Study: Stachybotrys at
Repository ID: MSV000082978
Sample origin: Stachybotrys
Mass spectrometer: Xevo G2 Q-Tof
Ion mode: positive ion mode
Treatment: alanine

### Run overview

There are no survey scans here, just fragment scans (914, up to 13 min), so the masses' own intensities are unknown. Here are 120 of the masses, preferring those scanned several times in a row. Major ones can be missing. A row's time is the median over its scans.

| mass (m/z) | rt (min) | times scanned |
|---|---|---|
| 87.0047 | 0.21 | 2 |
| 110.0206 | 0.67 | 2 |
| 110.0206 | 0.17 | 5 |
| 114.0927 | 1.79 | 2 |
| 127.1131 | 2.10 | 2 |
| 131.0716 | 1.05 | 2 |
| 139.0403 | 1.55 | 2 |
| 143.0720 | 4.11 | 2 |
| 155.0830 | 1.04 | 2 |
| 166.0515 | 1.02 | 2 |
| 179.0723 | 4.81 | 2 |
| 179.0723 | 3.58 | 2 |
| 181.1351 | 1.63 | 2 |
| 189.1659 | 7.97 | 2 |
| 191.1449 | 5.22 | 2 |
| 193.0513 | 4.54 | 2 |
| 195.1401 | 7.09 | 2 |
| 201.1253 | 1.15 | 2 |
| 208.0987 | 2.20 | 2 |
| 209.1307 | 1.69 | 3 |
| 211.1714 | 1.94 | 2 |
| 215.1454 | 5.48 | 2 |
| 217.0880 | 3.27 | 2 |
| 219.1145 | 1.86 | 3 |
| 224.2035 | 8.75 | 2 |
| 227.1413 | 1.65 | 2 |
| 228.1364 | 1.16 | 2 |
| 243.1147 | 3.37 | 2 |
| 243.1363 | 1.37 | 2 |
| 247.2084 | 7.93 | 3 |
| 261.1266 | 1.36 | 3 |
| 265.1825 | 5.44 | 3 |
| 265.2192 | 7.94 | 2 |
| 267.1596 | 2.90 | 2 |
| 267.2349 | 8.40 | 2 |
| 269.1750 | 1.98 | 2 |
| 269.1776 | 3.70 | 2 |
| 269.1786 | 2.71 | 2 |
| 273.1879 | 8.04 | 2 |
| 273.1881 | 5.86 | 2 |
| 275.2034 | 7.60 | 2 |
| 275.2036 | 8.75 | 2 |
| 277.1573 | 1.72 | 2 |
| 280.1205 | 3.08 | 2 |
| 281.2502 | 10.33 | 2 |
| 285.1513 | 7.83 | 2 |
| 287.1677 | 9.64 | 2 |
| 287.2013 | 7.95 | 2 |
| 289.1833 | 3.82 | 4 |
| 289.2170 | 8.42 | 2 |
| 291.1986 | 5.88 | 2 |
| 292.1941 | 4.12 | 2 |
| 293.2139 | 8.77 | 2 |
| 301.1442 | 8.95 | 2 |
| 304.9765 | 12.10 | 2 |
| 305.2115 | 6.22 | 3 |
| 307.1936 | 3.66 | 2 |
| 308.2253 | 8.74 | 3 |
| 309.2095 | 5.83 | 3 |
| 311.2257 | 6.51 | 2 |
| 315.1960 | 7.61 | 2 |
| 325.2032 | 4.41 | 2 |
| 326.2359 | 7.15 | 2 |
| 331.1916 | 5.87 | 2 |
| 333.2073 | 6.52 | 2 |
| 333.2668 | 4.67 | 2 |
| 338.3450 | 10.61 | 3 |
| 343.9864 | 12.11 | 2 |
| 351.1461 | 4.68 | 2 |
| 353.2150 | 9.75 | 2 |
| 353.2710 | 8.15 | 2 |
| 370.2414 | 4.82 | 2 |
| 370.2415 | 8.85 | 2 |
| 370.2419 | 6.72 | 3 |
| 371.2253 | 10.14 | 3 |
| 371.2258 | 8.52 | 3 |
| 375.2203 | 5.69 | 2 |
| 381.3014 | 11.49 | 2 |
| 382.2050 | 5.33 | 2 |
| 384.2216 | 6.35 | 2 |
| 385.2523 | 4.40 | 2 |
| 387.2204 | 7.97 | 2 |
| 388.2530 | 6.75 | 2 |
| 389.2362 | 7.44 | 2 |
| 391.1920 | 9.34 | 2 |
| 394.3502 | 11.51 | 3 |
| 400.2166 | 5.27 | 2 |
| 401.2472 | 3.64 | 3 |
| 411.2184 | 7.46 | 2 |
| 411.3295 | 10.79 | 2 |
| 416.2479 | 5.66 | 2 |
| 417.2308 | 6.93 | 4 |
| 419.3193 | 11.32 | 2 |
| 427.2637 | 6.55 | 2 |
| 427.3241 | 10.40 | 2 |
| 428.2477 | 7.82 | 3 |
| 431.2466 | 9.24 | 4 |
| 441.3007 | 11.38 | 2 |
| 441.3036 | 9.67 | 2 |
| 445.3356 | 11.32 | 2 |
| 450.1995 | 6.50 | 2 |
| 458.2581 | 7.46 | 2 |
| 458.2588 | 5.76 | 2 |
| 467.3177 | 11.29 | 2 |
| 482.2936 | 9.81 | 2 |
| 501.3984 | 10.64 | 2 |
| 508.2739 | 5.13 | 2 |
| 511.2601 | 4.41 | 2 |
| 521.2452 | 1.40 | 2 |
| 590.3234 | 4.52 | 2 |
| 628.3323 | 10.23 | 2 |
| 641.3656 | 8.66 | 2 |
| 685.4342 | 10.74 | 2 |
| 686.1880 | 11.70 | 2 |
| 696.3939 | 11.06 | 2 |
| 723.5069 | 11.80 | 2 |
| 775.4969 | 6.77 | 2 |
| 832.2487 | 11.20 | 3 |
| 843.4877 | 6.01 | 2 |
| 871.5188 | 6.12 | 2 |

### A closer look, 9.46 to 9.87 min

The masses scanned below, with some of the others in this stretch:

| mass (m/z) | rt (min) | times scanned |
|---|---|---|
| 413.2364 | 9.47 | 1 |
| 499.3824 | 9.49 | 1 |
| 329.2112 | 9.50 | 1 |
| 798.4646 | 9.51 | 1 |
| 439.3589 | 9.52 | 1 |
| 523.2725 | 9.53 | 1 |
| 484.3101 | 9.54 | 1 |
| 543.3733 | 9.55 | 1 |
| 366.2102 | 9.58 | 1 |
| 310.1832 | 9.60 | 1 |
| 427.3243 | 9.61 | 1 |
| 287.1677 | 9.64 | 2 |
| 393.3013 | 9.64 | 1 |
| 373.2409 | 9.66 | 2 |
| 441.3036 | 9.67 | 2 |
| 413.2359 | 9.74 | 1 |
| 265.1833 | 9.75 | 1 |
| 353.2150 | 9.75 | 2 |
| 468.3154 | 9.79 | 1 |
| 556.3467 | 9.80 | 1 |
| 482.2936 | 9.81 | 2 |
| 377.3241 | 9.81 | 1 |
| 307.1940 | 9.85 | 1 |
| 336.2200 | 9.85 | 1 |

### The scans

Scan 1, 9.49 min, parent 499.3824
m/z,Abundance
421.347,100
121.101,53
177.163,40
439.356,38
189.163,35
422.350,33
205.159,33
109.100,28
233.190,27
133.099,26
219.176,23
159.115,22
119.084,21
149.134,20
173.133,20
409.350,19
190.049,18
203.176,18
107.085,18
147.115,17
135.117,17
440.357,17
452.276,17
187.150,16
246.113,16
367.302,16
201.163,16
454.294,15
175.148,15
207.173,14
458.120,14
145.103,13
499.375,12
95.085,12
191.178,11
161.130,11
Ion formula C32H51O4+; adduct and structure open. Class: Prenol lipids.
Peak formulas, by exact mass:
499.375: C32H51O4+ (precursor)
439.356: C30H47O2+
421.347: C30H45O+
233.190: C16H25O+
207.173: C14H23O+
205.159: C14H21O+
201.163: C15H21+
191.178: C14H23+
189.163: C14H21+
177.163: C13H21+
175.148: C13H19+
173.133: C13H17+
147.115: C11H15+
135.117: C10H15+
121.101: C9H13+
119.084: C9H11+
109.100: C8H13+
107.085: C8H11+
95.085: C7H11+

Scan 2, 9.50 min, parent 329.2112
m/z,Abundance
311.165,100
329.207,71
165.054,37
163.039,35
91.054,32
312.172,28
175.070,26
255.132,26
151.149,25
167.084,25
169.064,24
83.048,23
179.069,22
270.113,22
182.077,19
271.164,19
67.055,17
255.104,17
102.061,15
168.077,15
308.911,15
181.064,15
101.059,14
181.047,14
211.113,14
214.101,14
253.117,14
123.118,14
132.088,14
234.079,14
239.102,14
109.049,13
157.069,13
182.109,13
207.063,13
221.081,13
By mass alone: 123.118 C9H15+, 109.049 C3H9O4+, 91.054 C7H7+. Formula: undetermined. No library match.

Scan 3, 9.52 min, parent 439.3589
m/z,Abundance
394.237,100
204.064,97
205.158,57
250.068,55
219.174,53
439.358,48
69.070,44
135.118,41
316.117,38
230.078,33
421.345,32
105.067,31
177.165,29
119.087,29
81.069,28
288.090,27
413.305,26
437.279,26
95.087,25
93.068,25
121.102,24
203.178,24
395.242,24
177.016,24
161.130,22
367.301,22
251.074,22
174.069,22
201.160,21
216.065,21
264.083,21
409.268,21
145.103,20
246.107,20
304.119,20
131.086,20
Losses from the precursor: H2O to 421.345. By mass alone: 131.086 C10H11+, 81.069 C6H9+, 69.070 C5H9+. Formula: undetermined. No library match.

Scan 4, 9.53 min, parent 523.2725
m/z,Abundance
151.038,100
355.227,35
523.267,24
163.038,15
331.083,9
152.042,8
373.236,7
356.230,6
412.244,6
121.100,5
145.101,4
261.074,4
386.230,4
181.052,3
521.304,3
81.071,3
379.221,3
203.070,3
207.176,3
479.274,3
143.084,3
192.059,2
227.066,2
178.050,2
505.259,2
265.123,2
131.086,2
Ranked ion formulas (unconfirmed): C26H39N2O9+ 0.27. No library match.

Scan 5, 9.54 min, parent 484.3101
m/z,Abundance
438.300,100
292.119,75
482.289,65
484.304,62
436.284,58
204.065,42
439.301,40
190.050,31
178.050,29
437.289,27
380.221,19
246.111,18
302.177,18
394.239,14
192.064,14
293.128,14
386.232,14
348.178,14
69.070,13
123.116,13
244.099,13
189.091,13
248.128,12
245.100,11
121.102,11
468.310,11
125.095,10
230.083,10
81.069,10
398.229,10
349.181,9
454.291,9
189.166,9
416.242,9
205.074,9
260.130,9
Likely formula C29H41NO5 ([M+H]+, ion C29H42NO5+). Class: Carboxylic acids and derivatives.
Candidates for C29H41NO5 [M+H]+, with the chance of each:
CC(C)=CCCC(C)=CCCC1(C)CCc2c(O)cc3c(c2O1)CN(CCCCCC(=O)O)C3=O: 0.07
CC(C)=CCCC(C)=CCCC(C)=CCc1c(O)cc2c(c1O)CN(C(CC(C)C)C(=O)O)C2=O (in silico): 0.05
something else: 0.88
Peak formulas, by exact mass:
484.304: C29H42NO5+ (precursor)
454.291: C28H40NO4+
438.300: C28H40NO3+
436.284: C28H38NO3+
416.242: C24H34NO5+
398.229: C24H32NO4+
394.239: C25H32NO3+
386.232: C23H32NO4+
380.221: C24H30NO3+
348.178: C19H26NO5+
292.119: C15H18NO5+
248.128: C14H18NO3+
246.111: C14H16NO3+
204.065: C11H10NO3+
192.064: C10H10NO3+
190.050: C10H8NO3+
189.091: C12H13O2+
178.050: C9H8NO3+
125.095: C8H13O+
123.116: C9H15+
121.102: C9H13+
81.069: C6H9+
69.070: C5H9+

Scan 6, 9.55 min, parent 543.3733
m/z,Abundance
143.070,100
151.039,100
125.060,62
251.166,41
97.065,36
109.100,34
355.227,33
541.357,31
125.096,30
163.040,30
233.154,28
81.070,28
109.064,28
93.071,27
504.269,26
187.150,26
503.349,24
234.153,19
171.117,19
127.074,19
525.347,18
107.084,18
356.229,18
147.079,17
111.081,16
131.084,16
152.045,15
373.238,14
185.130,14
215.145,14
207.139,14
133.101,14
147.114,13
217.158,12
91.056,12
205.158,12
Best ion formula, uncertain: C33H51O6+.
Peak formulas, by exact mass:
373.238: C23H33O4+
355.227: C23H31O3+
233.154: C15H21O2+
217.158: C15H21O+
205.158: C14H21O+
171.117: C13H15+
163.040: C9H7O3+
151.039: C8H7O3+
143.070: C7H11O3+
133.101: C10H13+
131.084: C10H11+
127.074: C7H11O2+
125.096: C8H13O+
125.060: C7H9O2+
111.081: C7H11O+
109.100: C8H13+
109.064: C7H9O+
107.084: C8H11+
97.065: C6H9O+
93.071: C7H9+
81.070: C6H9+

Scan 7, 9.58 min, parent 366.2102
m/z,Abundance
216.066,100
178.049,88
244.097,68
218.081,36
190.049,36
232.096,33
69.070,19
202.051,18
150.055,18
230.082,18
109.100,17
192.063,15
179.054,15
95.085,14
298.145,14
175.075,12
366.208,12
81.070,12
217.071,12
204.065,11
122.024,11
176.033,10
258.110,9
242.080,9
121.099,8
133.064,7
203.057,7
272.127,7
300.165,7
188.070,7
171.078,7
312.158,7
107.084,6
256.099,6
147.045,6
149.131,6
Best ion formula, uncertain: C23H28NO3+.
Peak formulas, by exact mass:
366.208: C23H28NO3+ (precursor)
312.158: C19H22NO3+
298.145: C18H20NO3+
272.127: C16H18NO3+
258.110: C15H16NO3+
244.097: C14H14NO3+
242.080: C14H12NO3+
232.096: C13H14NO3+
230.082: C13H12NO3+
218.081: C12H12NO3+
216.066: C12H10NO3+
204.065: C11H10NO3+
190.049: C10H8NO3+
188.070: C11H10NO2+
178.049: C9H8NO3+
176.033: C9H6NO3+
175.075: C11H11O2+
150.055: C8H8NO2+
133.064: C9H9O+
122.024: C6H4NO2+
109.100: C8H13+
107.084: C8H11+
95.085: C7H11+
81.070: C6H9+
69.070: C5H9+

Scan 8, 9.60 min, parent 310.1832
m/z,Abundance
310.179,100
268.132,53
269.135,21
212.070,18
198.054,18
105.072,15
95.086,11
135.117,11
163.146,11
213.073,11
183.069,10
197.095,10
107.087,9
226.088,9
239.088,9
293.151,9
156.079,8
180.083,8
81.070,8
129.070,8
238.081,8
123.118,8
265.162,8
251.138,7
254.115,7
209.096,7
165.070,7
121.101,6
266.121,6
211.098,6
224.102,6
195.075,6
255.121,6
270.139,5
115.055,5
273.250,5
Best ion formula, uncertain: C20H24NO2+. This scan alone may not settle the call.

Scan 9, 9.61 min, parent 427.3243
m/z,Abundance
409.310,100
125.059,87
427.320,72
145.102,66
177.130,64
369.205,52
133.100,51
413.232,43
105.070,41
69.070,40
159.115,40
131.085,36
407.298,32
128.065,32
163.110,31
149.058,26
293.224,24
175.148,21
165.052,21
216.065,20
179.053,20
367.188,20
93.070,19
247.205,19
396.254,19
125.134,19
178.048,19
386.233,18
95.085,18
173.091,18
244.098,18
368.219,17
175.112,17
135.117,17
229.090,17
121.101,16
Best ion formula, uncertain: C28H43O3+.

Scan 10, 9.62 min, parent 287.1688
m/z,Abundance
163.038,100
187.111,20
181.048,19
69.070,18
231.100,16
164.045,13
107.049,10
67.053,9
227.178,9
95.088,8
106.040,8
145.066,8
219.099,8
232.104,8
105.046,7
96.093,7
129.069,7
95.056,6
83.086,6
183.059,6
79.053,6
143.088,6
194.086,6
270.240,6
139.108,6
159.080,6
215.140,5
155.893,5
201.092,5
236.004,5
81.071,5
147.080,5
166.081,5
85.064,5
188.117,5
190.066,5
Best ion formula, uncertain: C18H23O3+. This scan alone may not settle the call.
Candidates, with the chance of each:
CC(C)=CCCC(C)=CCc1c(O)ccc2c1CC(=O)O2 as [M+H]+: 0.06
CC(C)=CCCC(C)=CCc1c(O)cc(CO)c(C=O)c1O as [M+H-H2O]+ (in silico): 0.06
CC(C)=CCCC(C)=CCc1cc(O)cc2c1OC(=O)C2 as [M+H]+: 0.06
something else: 0.82
Peak formulas, by exact mass:
231.100: C14H15O3+
201.092: C13H13O2+
187.111: C13H15O+
163.038: C9H7O3+
159.080: C11H11O+
147.080: C10H11O+
145.066: C10H9O+
129.069: C10H9+
107.049: C7H7O+
85.064: C5H9O+
83.086: C6H11+
81.071: C6H9+
79.053: C6H7+
69.070: C5H9+

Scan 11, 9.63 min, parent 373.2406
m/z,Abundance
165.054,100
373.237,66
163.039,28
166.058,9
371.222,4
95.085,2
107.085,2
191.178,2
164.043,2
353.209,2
Likely formula C23H32O4 ([M+H]+, ion C23H33O4+). Class: Prenol lipids.
Candidates for C23H32O4 [M+H]+, with the chance of each:
LL-Z1272.Episilon, CC(=CCc1c(O)cc(C)c(C=O)c1O)CCC1(C)C(C)CCC(=O)C1C: 0.23
Cc1cc(O)c2c(c1C=O)OC1(C2)C(C)CCC2C(C)(C)C(O)CCC21C: 0.17
CC1=C(Cc2c(O)cc(C)c(C=O)c2O)C2(C)CCC(O)C(C)(C)C2CC1: 0.05
something else: 0.55
Peak formulas, by exact mass:
373.237: C23H33O4+ (precursor)
165.054: C9H9O3+
163.039: C9H7O3+

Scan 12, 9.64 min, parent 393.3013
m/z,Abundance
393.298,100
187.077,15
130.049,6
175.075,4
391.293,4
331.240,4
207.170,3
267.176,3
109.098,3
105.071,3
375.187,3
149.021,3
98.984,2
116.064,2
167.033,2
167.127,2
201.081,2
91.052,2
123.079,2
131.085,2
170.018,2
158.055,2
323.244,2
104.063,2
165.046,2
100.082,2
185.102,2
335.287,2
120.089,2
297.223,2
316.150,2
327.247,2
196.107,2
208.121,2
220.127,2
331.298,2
Best ion formula, uncertain: C22H42NaO4+. This ion alone may not settle the call.

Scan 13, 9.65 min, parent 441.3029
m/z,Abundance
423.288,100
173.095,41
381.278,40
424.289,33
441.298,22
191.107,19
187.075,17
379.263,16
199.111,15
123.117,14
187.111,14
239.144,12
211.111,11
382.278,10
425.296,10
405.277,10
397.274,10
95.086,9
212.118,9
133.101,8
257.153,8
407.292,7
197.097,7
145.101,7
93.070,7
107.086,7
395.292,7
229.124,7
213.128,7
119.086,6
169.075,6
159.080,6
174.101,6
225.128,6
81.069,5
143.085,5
Ion formula C28H41O4+; adduct and structure open.
Peak formulas, by exact mass:
441.298: C28H41O4+ (precursor)
423.288: C28H39O3+
405.277: C28H37O2+
397.274: C26H37O3+
395.292: C27H39O2+
381.278: C26H37O2+
379.263: C26H35O2+
257.153: C17H21O2+
239.144: C17H19O+
225.128: C16H17O+
211.111: C15H15O+
199.111: C14H15O+
191.107: C12H15O2+
187.111: C13H15O+
187.075: C12H11O2+
173.095: C12H13O+
159.080: C11H11O+
145.101: C11H13+
143.085: C11H11+
133.101: C10H13+
123.117: C9H15+
119.086: C9H11+
107.086: C8H11+
95.086: C7H11+
93.070: C7H9+
81.069: C6H9+

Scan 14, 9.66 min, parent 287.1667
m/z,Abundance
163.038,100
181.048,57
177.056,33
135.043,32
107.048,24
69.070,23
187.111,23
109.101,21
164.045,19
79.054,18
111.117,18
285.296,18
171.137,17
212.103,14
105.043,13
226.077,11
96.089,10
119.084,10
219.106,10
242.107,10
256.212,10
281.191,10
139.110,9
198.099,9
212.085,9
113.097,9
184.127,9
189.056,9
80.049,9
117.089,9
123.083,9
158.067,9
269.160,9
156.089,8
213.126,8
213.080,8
Likely formula C18H22O3 ([M+H]+, ion C18H23O3+).
Candidates, with the chance of each:
CC(C)=CCCC(C)=CCc1c(O)ccc2c1CC(=O)O2 as [M+H]+: 0.07
CC(C)=CCCC(C)=CCc1c(O)cc(CO)c(C=O)c1O as [M+H-H2O]+ (in silico): 0.07
CC(C)=CCCC(C)=CCc1cc(O)cc2c1OC(=O)C2 as [M+H]+: 0.07
something else: 0.79
Peak formulas, by exact mass:
213.126: C15H17O+
187.111: C13H15O+
171.137: C10H19O2+
163.038: C9H7O3+
135.043: C8H7O2+
119.084: C9H11+
113.097: C7H13O+
111.117: C8H15+
109.101: C8H13+
107.048: C7H7O+
79.054: C6H7+
69.070: C5H9+

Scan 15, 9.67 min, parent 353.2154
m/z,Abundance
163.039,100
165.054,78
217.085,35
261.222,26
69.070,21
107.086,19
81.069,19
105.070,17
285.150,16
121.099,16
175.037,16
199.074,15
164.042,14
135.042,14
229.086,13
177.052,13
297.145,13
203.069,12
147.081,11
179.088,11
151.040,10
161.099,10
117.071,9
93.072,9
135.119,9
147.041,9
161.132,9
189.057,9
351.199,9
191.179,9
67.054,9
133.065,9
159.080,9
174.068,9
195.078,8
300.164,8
Best ion formula, uncertain: C23H29O3+.
Peak formulas, by exact mass:
229.086: C14H13O3+
217.085: C13H13O3+
203.069: C12H11O3+
199.074: C13H11O2+
191.179: C14H23+
165.054: C9H9O3+
163.039: C9H7O3+
161.132: C12H17+
159.080: C11H11O+
147.081: C10H11O+
133.065: C9H9O+
117.071: C9H9+
107.086: C8H11+
105.070: C8H9+
81.069: C6H9+
69.070: C5H9+
67.054: C5H7+

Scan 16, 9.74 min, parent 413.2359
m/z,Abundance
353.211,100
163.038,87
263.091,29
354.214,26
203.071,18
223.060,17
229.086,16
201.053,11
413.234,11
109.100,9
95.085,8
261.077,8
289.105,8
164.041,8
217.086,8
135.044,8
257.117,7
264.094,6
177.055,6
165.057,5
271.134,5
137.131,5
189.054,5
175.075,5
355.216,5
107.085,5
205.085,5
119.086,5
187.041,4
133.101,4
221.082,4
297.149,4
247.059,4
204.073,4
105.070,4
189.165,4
Ion formula C25H33O5+; adduct and structure open.
Peak formulas, by exact mass:
413.234: C25H33O5+ (precursor)
353.211: C23H29O3+
289.105: C16H17O5+
271.134: C17H19O3+
263.091: C14H15O5+
261.077: C14H13O5+
257.117: C16H17O3+
229.086: C14H13O3+
223.060: C11H11O5+
217.086: C13H13O3+
205.085: C12H13O3+
203.071: C12H11O3+
201.053: C12H9O3+
189.054: C11H9O3+
177.055: C10H9O3+
175.075: C11H11O2+
163.038: C9H7O3+
137.131: C10H17+
135.044: C8H7O2+
133.101: C10H13+
119.086: C9H11+
109.100: C8H13+
107.085: C8H11+
95.085: C7H11+

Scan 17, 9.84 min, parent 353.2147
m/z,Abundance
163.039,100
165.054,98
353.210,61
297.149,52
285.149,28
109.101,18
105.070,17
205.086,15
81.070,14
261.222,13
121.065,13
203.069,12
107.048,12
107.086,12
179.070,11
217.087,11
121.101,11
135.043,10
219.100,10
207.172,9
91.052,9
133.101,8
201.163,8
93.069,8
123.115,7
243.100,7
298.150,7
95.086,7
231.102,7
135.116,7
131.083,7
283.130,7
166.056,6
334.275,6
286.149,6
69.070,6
Ion formula C23H29O3+; adduct and structure open.
Peak formulas, by exact mass:
353.210: C23H29O3+ (precursor)
297.149: C19H21O3+
285.149: C18H21O3+
243.100: C15H15O3+
231.102: C14H15O3+
219.100: C13H15O3+
217.087: C13H13O3+
205.086: C12H13O3+
203.069: C12H11O3+
201.163: C15H21+
179.070: C10H11O3+
165.054: C9H9O3+
163.039: C9H7O3+
135.116: C10H15+
135.043: C8H7O2+
133.101: C10H13+
123.115: C9H15+
121.101: C9H13+
121.065: C8H9O+
109.101: C8H13+
107.086: C8H11+
107.048: C7H7O+
105.070: C8H9+
95.086: C7H11+
93.069: C7H9+
81.070: C6H9+
69.070: C5H9+

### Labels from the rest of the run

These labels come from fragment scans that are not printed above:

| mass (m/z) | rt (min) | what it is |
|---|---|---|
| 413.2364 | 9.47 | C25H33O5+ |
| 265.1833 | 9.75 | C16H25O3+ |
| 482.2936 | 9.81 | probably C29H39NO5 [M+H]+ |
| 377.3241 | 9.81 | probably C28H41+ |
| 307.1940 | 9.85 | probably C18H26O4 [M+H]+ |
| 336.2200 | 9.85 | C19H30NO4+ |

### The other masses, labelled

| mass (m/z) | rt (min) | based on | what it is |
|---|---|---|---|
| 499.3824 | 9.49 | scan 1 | C32H51O4+ |
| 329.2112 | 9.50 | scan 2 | unlabelled |
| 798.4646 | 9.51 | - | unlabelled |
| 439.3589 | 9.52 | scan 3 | unlabelled |
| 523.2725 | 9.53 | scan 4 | unlabelled |
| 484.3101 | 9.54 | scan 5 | probably C29H41NO5 [M+H]+ |
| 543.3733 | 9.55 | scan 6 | tentatively C33H51O6+ |
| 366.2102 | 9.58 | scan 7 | tentatively C23H28NO3+ |
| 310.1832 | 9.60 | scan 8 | tentatively C20H24NO2+ |
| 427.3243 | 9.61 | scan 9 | tentatively C28H43O3+ |
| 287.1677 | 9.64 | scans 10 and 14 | probably C18H22O3 [M+H]+ |
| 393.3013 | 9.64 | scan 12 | tentatively C22H42NaO4+ |
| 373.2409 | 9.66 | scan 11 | probably C23H32O4 [M+H]+ |
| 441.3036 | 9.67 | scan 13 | C28H41O4+ |
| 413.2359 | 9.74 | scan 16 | C25H33O5+ |
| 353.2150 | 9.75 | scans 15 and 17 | tentatively C23H29O3+ |
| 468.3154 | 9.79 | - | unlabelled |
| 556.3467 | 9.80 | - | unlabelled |